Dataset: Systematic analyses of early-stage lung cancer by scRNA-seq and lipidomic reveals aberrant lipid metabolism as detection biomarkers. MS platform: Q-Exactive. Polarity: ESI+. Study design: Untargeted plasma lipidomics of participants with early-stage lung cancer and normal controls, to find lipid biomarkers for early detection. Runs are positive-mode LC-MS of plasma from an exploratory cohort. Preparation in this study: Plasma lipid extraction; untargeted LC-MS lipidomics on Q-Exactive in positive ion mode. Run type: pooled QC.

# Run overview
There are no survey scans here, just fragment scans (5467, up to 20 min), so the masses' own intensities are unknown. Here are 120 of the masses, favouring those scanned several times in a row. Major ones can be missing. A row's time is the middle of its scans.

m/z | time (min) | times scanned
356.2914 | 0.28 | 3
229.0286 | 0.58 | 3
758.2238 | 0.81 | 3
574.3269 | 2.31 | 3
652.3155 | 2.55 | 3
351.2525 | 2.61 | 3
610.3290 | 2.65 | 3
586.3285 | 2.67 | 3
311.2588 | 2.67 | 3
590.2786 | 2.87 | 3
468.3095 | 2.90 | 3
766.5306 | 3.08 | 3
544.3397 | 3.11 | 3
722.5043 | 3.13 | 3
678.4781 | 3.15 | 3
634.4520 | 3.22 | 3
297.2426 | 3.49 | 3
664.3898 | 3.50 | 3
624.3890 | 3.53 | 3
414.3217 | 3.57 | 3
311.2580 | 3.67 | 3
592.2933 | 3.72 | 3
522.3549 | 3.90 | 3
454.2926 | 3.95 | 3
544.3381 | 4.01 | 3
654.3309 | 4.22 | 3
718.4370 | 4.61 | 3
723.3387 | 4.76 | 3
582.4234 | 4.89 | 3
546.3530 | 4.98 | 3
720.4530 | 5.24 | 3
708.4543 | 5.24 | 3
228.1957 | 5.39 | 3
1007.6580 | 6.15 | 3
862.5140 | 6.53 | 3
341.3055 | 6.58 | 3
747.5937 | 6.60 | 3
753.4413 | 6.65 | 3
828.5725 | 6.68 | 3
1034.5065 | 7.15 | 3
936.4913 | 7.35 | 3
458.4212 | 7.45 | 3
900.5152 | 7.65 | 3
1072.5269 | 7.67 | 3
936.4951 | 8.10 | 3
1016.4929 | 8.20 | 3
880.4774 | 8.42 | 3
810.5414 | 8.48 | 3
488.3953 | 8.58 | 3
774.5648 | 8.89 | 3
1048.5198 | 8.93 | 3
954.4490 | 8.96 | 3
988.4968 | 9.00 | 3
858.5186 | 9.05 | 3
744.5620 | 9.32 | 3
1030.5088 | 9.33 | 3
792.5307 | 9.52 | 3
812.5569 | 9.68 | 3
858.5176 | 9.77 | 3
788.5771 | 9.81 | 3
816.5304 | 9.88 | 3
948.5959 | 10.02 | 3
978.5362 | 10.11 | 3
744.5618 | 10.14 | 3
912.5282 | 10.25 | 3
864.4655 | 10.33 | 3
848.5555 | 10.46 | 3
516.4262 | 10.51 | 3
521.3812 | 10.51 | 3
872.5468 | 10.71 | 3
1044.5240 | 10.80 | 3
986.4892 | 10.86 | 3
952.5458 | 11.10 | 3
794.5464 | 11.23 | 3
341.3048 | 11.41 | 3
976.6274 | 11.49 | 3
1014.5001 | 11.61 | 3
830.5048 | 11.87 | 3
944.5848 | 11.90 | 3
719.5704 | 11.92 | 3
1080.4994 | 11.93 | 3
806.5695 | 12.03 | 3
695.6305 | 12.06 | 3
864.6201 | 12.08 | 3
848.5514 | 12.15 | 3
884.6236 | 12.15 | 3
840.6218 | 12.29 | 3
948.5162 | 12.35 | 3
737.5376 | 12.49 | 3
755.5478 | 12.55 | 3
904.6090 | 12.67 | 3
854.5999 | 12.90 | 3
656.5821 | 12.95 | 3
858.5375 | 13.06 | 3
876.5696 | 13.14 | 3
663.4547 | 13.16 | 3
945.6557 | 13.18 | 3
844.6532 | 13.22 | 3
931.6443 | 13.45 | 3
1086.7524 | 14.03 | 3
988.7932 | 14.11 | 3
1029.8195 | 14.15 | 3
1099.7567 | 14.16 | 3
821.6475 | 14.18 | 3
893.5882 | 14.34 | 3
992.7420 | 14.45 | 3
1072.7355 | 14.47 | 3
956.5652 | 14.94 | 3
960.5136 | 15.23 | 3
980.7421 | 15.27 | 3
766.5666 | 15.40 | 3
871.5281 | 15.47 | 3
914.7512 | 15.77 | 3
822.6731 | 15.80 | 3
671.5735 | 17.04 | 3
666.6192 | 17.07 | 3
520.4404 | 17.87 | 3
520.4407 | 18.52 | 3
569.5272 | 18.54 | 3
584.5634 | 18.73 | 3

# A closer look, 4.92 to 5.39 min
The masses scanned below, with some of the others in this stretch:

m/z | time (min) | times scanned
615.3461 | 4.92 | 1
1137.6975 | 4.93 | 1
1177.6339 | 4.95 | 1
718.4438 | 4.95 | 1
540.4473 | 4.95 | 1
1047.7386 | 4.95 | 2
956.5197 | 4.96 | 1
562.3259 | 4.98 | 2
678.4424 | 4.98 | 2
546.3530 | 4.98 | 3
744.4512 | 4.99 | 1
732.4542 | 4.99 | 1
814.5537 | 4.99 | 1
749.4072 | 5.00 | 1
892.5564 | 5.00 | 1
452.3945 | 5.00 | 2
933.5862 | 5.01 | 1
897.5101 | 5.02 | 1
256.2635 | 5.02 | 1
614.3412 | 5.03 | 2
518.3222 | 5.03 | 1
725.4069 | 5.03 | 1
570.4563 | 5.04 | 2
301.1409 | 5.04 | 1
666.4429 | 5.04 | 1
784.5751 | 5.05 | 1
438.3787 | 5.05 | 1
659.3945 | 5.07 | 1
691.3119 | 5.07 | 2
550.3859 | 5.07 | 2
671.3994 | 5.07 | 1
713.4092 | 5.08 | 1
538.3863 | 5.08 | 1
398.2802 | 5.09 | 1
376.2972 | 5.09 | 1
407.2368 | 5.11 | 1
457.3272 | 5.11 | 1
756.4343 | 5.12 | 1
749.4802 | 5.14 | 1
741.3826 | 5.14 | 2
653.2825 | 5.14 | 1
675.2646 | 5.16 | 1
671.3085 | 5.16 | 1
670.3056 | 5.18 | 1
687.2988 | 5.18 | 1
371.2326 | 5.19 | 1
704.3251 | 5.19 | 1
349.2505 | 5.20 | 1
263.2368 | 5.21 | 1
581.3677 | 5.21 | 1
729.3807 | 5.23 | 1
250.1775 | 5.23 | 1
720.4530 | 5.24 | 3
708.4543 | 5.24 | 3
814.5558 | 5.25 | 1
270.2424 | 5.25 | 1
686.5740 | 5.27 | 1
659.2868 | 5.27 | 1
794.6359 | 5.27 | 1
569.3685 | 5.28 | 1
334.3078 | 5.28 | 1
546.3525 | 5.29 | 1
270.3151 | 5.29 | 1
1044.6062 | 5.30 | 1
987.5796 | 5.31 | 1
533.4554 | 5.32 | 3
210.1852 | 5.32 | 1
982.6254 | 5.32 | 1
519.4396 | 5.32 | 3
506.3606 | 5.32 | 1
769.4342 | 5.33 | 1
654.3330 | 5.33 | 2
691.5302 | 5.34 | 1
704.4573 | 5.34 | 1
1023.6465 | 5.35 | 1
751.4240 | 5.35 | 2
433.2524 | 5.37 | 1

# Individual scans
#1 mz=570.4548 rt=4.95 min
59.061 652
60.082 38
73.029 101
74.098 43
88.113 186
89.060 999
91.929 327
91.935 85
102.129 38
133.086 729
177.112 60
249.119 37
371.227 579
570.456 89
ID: Tentative composition C29H64NO9+.
Fragment ions:
- 73.029 C3H5O2+
- 89.060 C4H9O2+
- 133.086 C6H13O3+
- 177.112 C8H17O4+
- 371.227 C16H35O9+
- 570.456 C29H64NO9+ (precursor)
Chance of each structure for C29H60O9 [M+NH4]+:
- CCCCCCCCCCCC(C)OCCOCCOCCOCCOCCOCCOCCOCCO (0.16)
- CCCCCCCCCCCCCOCCOCCOCCOCCOCCOCCOCCOCCO (0.16)
- something else (0.68)

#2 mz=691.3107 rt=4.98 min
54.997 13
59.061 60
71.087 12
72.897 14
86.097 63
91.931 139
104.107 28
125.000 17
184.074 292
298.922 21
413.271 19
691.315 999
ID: Small ions: 104.107 C5H14NO+, 86.097 C5H12N+, 59.061 C2H7N2+. No formula scored well. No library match.

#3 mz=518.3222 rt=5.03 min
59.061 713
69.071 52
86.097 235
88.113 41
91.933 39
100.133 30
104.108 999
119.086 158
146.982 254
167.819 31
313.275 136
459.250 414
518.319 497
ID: A weak lead: LPC 16:0, C24H50NO7P, [M+Na]+.
Fragment ions:
- 69.071 C5H9+
- 86.097 C5H12N+
- 88.113 C5H14N+
- 104.108 C5H14NO+
- 119.086 C9H11+
- 146.982 C2H5NaO4P+
- 313.275 C19H37O3+
- 459.250 C21H41NaO7P+ (C3H9N lost)
- 518.319 C24H50NNaO7P+ (precursor)

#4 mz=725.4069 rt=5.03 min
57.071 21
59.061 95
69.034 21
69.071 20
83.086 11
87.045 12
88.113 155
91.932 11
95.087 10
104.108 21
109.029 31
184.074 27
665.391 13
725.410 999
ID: Tentative composition C36H62NaO13+. Another ion of the same compound would help confirm this.

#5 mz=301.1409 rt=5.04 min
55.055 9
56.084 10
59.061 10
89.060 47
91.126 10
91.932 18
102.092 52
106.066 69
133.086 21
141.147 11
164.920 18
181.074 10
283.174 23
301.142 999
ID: Small ions: 106.066 C7H8N+, 89.060 C4H9O2+, 59.061 C2H7N2+, 55.055 C4H7+. No formula scored well. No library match.

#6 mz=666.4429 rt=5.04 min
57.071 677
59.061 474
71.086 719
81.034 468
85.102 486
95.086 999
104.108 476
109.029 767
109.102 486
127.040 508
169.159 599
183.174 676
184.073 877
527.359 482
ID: Small ions: 109.102 C8H13+, 104.108 C5H14NO+, 95.086 C7H11+, 85.102 C6H13+, 71.086 C5H11+, 59.061 C2H7N2+, 57.071 C4H9+. No formula scored well. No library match.

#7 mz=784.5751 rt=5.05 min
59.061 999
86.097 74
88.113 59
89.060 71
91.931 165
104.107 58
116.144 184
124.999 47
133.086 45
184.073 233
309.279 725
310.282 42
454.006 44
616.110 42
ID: Small ions: 116.144 C7H18N+, 104.107 C5H14NO+, 89.060 C4H9O2+, 88.113 C5H14N+, 86.097 C5H12N+, 59.061 C2H7N2+. No formula scored well. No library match.

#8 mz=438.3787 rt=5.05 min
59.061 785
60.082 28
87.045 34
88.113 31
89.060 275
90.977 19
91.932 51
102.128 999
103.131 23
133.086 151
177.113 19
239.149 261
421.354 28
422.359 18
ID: Tentative composition C23H52NO6+.
Fragment ions:
- 239.149 C10H23O6+

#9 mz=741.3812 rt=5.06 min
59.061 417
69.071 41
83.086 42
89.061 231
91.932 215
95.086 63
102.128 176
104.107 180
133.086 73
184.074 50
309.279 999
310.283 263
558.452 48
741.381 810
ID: Tentative composition C36H62KO13+. Another ion of the same compound would help confirm this.

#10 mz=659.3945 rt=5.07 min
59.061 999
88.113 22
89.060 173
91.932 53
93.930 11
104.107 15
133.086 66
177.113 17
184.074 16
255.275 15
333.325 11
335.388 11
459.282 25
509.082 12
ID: Small ions: 89.060 C4H9O2+, 59.061 C2H7N2+. No formula scored well. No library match.

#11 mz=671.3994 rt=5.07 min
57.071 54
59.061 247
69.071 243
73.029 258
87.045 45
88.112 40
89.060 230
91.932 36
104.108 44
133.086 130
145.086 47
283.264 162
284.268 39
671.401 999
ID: Small ions: 104.108 C5H14NO+, 89.060 C4H9O2+, 88.112 C5H14N+, 87.045 C4H7O2+, 73.029 C3H5O2+, 69.071 C5H9+, 59.061 C2H7N2+, 57.071 C4H9+. No formula scored well. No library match.

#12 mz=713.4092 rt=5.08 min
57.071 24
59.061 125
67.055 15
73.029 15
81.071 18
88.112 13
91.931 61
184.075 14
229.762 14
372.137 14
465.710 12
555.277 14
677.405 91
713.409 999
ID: The ion is C35H62NaO13+. Another ion of the same compound would help confirm this.

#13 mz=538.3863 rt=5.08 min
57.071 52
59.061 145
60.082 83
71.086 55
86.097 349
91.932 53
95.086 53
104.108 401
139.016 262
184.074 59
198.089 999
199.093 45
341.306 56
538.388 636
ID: C27H57NO7P+; most likely C27H56NO7P as [M+H]+. No structure assigned.
Fragment ions:
- 57.071 C4H9+
- 60.082 C3H10N+
- 71.086 C5H11+
- 86.097 C5H12N+
- 95.086 C7H11+
- 104.108 C5H14NO+
- 139.016 C3H8O4P+
- 198.089 C6H17NO4P+
- 341.306 C21H41O3+
- 538.388 C27H57NO7P+ (precursor)
Chance of each structure:
- CCCCCCCCCCCCCCCCOCC(COP(=O)(OC)OCC[N+](C)(C)C)OC(C)=O as [M]+ (0.12)
- CCCCCCCCCCCCCCCCCC(=O)OCC(O)COP(=O)([O-])OCCC[N+](C)(C)C as [M+H]+ (0.05)
- CCCCCCCCCCCCCCCCCC(=O)OCC(COP(=O)(O)OCC[N+](C)(C)C)OC as [M+H]+ (0.03)
- something else (0.80)

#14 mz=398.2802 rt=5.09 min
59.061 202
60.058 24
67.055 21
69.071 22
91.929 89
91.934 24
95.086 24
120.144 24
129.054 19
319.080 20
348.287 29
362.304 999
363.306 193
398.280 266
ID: Neutral losses: HCl to 362.304. Small ions: 59.061 C2H7N2+. No formula scored well. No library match.

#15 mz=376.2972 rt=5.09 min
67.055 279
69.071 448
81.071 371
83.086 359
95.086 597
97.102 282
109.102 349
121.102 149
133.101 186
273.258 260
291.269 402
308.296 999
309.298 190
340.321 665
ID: Neutral losses: HCl to 340.321. Small ions: 121.102 C9H13+, 109.102 C8H13+, 97.102 C7H13+, 95.086 C7H11+, 83.086 C6H11+, 81.071 C6H9+, 69.071 C5H9+, 67.055 C5H7+. No formula scored well. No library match.

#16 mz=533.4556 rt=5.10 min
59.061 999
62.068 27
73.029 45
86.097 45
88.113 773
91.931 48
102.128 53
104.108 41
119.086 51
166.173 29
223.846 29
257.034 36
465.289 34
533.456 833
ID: The ion is C32H62NaO4+. Another ion of the same compound would help confirm this. Some main peaks are unassigned, so the spectrum may be mixed.

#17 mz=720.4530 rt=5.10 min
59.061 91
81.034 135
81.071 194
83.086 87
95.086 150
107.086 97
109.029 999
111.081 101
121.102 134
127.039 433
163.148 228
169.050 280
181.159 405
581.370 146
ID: C36H66NO13+; most likely C36H62O13 as [M+NH4]+. No structure assigned.
Fragment ions:
- 81.034 C5H5O+
- 81.071 C6H9+
- 83.086 C6H11+
- 95.086 C7H11+
- 107.086 C8H11+
- 109.029 C6H5O2+
- 111.081 C7H11O+
- 121.102 C9H13+
- 127.039 C6H7O3+
- 163.148 C12H19+
- 169.050 C8H9O4+
- 181.159 C12H21O+

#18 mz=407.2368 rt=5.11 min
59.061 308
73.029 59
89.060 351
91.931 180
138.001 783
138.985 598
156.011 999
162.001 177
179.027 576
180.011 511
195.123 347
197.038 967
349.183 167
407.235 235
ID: Small ions: 89.060 C4H9O2+, 73.029 C3H5O2+, 59.061 C2H7N2+. Formula candidates: C22H35N2O3S+ 0.19. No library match.

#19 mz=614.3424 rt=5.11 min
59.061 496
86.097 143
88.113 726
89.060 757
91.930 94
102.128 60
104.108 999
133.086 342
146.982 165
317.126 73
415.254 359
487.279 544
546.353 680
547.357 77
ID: Small ions: 104.108 C5H14NO+, 102.128 C6H16N+, 89.060 C4H9O2+, 88.113 C5H14N+, 86.097 C5H12N+, 59.061 C2H7N2+. No formula scored well. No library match.

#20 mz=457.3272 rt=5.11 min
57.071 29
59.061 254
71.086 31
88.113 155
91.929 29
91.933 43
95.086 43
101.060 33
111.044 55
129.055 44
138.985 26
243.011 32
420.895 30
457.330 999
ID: Small ions: 95.086 C7H11+, 88.113 C5H14N+, 71.086 C5H11+, 59.061 C2H7N2+, 57.071 C4H9+. Formula candidates: C24H45N2O6+ 0.14. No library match.

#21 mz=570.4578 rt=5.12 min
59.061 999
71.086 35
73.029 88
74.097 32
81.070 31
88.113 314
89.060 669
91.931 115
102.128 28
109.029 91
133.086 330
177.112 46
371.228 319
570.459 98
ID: Tentative composition C29H64NO9+. This spectrum alone may not be enough to confirm it.
Fragment ions:
- 73.029 C3H5O2+
- 89.060 C4H9O2+
- 109.029 C6H5O2+
- 133.086 C6H13O3+
- 177.112 C8H17O4+
- 371.228 C16H35O9+
- 570.459 C29H64NO9+ (precursor)

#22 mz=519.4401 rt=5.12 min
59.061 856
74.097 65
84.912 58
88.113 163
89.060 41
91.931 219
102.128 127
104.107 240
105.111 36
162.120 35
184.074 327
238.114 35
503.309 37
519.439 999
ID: Small ions: 104.107 C5H14NO+, 102.128 C6H16N+, 88.113 C5H14N+, 74.097 C4H12N+, 59.061 C2H7N2+. No formula scored well. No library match.

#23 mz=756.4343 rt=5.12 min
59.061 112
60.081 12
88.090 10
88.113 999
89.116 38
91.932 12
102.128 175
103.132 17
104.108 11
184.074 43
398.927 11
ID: Small ions: 102.128 C6H16N+, 88.113 C5H14N+, 59.061 C2H7N2+. No formula scored well. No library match.

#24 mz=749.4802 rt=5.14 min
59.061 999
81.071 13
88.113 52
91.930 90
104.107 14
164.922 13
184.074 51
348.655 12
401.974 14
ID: Tentative composition C37H69N2O13+. Another ion of the same compound would help confirm this.
Fragment ions:
- 59.061 C2H7N2+
- 88.113 C5H14N+

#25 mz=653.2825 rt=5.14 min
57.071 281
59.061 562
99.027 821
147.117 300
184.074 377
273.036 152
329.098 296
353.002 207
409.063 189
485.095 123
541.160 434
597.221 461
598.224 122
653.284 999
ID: Neutral losses: C4H8 to 597.221. Small ions: 147.117 C11H15+, 59.061 C2H7N2+, 57.071 C4H9+. No formula scored well. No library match. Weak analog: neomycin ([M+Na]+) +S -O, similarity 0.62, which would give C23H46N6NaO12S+.

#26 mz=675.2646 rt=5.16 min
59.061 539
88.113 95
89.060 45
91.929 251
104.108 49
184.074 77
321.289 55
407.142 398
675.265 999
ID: Small ions: 104.108 C5H14NO+, 89.060 C4H9O2+, 88.113 C5H14N+, 59.061 C2H7N2+. No formula scored well. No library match.

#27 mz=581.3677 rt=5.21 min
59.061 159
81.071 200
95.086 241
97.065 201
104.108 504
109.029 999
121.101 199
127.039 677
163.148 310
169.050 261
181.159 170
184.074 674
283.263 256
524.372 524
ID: Small ions: 121.101 C9H13+, 104.108 C5H14NO+, 95.086 C7H11+, 81.071 C6H9+, 59.061 C2H7N2+. No formula scored well. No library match.

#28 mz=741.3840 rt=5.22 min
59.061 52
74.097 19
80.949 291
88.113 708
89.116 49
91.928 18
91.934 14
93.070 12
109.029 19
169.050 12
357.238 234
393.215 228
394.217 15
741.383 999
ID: The ion is C36H62KO13+. Another ion of the same compound would help confirm this.

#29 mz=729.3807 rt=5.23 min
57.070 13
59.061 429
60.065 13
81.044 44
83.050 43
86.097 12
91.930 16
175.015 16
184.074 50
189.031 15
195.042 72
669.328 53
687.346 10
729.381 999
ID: The ion is C35H62KO13+. Another ion of the same compound would help confirm this.

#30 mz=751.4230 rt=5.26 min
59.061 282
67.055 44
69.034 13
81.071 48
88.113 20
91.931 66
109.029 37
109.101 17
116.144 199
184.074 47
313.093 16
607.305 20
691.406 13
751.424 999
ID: Small ions: 116.144 C7H18N+, 109.101 C8H13+, 88.113 C5H14N+, 81.071 C6H9+, 67.055 C5H7+, 59.061 C2H7N2+. No formula scored well. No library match.

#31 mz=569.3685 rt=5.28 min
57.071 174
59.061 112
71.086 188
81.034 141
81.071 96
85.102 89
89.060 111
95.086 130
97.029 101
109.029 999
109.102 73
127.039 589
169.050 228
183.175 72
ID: Small ions: 109.102 C8H13+, 95.086 C7H11+, 89.060 C4H9O2+, 85.102 C6H13+, 81.071 C6H9+, 71.086 C5H11+, 59.061 C2H7N2+, 57.071 C4H9+. No formula scored well. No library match.

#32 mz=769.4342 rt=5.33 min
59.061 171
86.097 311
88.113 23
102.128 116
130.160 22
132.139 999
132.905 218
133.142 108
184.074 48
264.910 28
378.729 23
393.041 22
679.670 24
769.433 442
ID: Small ions: 132.139 C7H18NO+, 102.128 C6H16N+, 86.097 C5H12N+, 59.061 C2H7N2+. No formula scored well. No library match.

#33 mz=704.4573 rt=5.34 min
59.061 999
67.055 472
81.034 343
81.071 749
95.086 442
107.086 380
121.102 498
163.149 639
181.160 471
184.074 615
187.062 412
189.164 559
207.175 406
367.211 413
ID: Small ions: 163.149 C12H19+, 121.102 C9H13+, 107.086 C8H11+, 95.086 C7H11+, 81.071 C6H9+, 67.055 C5H7+, 59.061 C2H7N2+. No formula scored well. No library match.

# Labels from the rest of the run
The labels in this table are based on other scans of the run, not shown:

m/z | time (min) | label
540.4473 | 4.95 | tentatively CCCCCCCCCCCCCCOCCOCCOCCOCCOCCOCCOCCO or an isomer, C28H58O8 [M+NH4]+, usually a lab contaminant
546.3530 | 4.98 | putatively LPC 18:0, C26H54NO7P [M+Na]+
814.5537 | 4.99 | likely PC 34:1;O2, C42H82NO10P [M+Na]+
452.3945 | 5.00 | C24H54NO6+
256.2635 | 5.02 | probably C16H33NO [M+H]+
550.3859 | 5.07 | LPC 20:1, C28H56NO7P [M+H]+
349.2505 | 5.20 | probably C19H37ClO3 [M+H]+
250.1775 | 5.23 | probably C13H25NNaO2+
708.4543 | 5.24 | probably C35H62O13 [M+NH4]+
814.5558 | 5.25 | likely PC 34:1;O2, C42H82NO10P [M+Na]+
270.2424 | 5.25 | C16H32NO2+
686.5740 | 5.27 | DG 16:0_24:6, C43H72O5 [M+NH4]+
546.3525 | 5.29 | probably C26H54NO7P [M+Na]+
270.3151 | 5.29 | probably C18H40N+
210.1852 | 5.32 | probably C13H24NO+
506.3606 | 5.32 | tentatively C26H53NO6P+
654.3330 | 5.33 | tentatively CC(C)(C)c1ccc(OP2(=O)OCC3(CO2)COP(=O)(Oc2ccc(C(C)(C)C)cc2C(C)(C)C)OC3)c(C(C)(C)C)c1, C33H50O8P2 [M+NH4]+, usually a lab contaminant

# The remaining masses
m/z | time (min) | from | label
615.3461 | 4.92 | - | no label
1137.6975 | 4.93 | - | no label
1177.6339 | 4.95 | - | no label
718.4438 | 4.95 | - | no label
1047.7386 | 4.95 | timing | probably [2M+H]+ of the molecule that gives 546.3530 (putatively LPC 18:0)
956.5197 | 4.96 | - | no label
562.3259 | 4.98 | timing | probably [M+K]+ of the molecule that gives 546.3530 (putatively LPC 18:0)
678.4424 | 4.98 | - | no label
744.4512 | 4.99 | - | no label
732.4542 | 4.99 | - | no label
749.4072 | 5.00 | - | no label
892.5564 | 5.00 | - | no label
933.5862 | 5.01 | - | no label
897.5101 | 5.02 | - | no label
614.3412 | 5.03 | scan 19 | no label
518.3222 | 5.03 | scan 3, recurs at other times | tentatively LPC 16:0, C24H50NO7P [M+Na]+ (perhaps background, or a peak's tail)
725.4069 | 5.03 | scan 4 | tentatively C36H62NaO13+
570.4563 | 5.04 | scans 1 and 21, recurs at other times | tentatively C29H64NO9+ (perhaps background, or a peak's tail)
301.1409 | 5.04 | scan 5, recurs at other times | no label (perhaps background, or a peak's tail)
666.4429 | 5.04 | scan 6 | no label
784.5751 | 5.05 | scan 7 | no label
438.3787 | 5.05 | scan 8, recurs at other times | tentatively C23H52NO6+ (perhaps background, or a peak's tail)
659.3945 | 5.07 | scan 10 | no label
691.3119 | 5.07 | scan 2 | no label
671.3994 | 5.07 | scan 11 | no label
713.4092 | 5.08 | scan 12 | probably C35H62NaO13+
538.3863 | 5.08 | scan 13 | probably C27H56NO7P [M+H]+
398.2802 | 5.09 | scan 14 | no label
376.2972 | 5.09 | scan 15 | no label
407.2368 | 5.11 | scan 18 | no label
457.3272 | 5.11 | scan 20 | no label
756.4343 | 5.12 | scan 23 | no label
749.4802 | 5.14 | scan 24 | tentatively C37H69N2O13+
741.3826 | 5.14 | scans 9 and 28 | tentatively C36H62KO13+
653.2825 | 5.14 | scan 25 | no label
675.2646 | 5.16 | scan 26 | no label
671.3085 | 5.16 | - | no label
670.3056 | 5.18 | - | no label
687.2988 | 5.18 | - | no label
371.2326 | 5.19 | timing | probably [M+Na]+ of the molecule that gives 349.2505 (C19H37ClO3)
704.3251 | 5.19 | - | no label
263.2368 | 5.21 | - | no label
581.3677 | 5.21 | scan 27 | no label
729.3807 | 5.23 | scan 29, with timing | probably [M+K]+ of the molecule that gives 708.4543 (C35H62O13)
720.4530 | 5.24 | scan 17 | probably C36H62O13 [M+NH4]+
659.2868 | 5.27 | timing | probably [M+Na]+ of the molecule that gives 654.3330 (C33H50O8P2), usually a lab contaminant
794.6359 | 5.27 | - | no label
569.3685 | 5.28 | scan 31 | no label
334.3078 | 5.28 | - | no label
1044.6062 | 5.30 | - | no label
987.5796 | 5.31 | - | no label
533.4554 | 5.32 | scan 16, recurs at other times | probably C32H62NaO4+ (the spectrum may be mixed) (perhaps background, or a peak's tail)
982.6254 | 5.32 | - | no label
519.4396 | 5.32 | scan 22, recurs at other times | no label (perhaps background, or a peak's tail)
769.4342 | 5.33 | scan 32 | no label
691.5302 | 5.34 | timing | probably [M+Na]+ of the molecule that gives 686.5740 (DG 16:0_24:6)
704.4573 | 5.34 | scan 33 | no label
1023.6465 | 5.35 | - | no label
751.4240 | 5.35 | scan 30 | no label
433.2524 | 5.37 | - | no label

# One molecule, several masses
- At 4.98 min, 3 masses probably come from one molecule, putatively LPC 18:0 (C26H54NO7P): 546.3530 [M+Na]+, 562.3259 [M+K]+ and 1047.7386 [2M+H]+.
- At 5.20 min, 2 masses probably come from one molecule, C19H37ClO3: 349.2505 [M+H]+ and 371.2326 [M+Na]+.
- At 5.24 min, 2 masses probably come from one molecule, C35H62O13: 708.4543 [M+NH4]+ and 729.3807 [M+K]+.
- At 5.27 min, 2 masses probably come from one molecule, DG 16:0_24:6 (C43H72O5): 686.5740 [M+NH4]+ and 691.5302 [M+Na]+.
- At 5.33 min, 2 masses probably come from one molecule, tentatively CC(C)(C)c1ccc(OP2(=O)OCC3(CO2)COP(=O)(Oc2ccc(C(C)(C)C)cc2C(C)(C)C)OC3)c(C(C)(C)C)c1 (C33H50O8P2), usually a lab contaminant: 654.3330 [M+NH4]+ and 659.2868 [M+Na]+.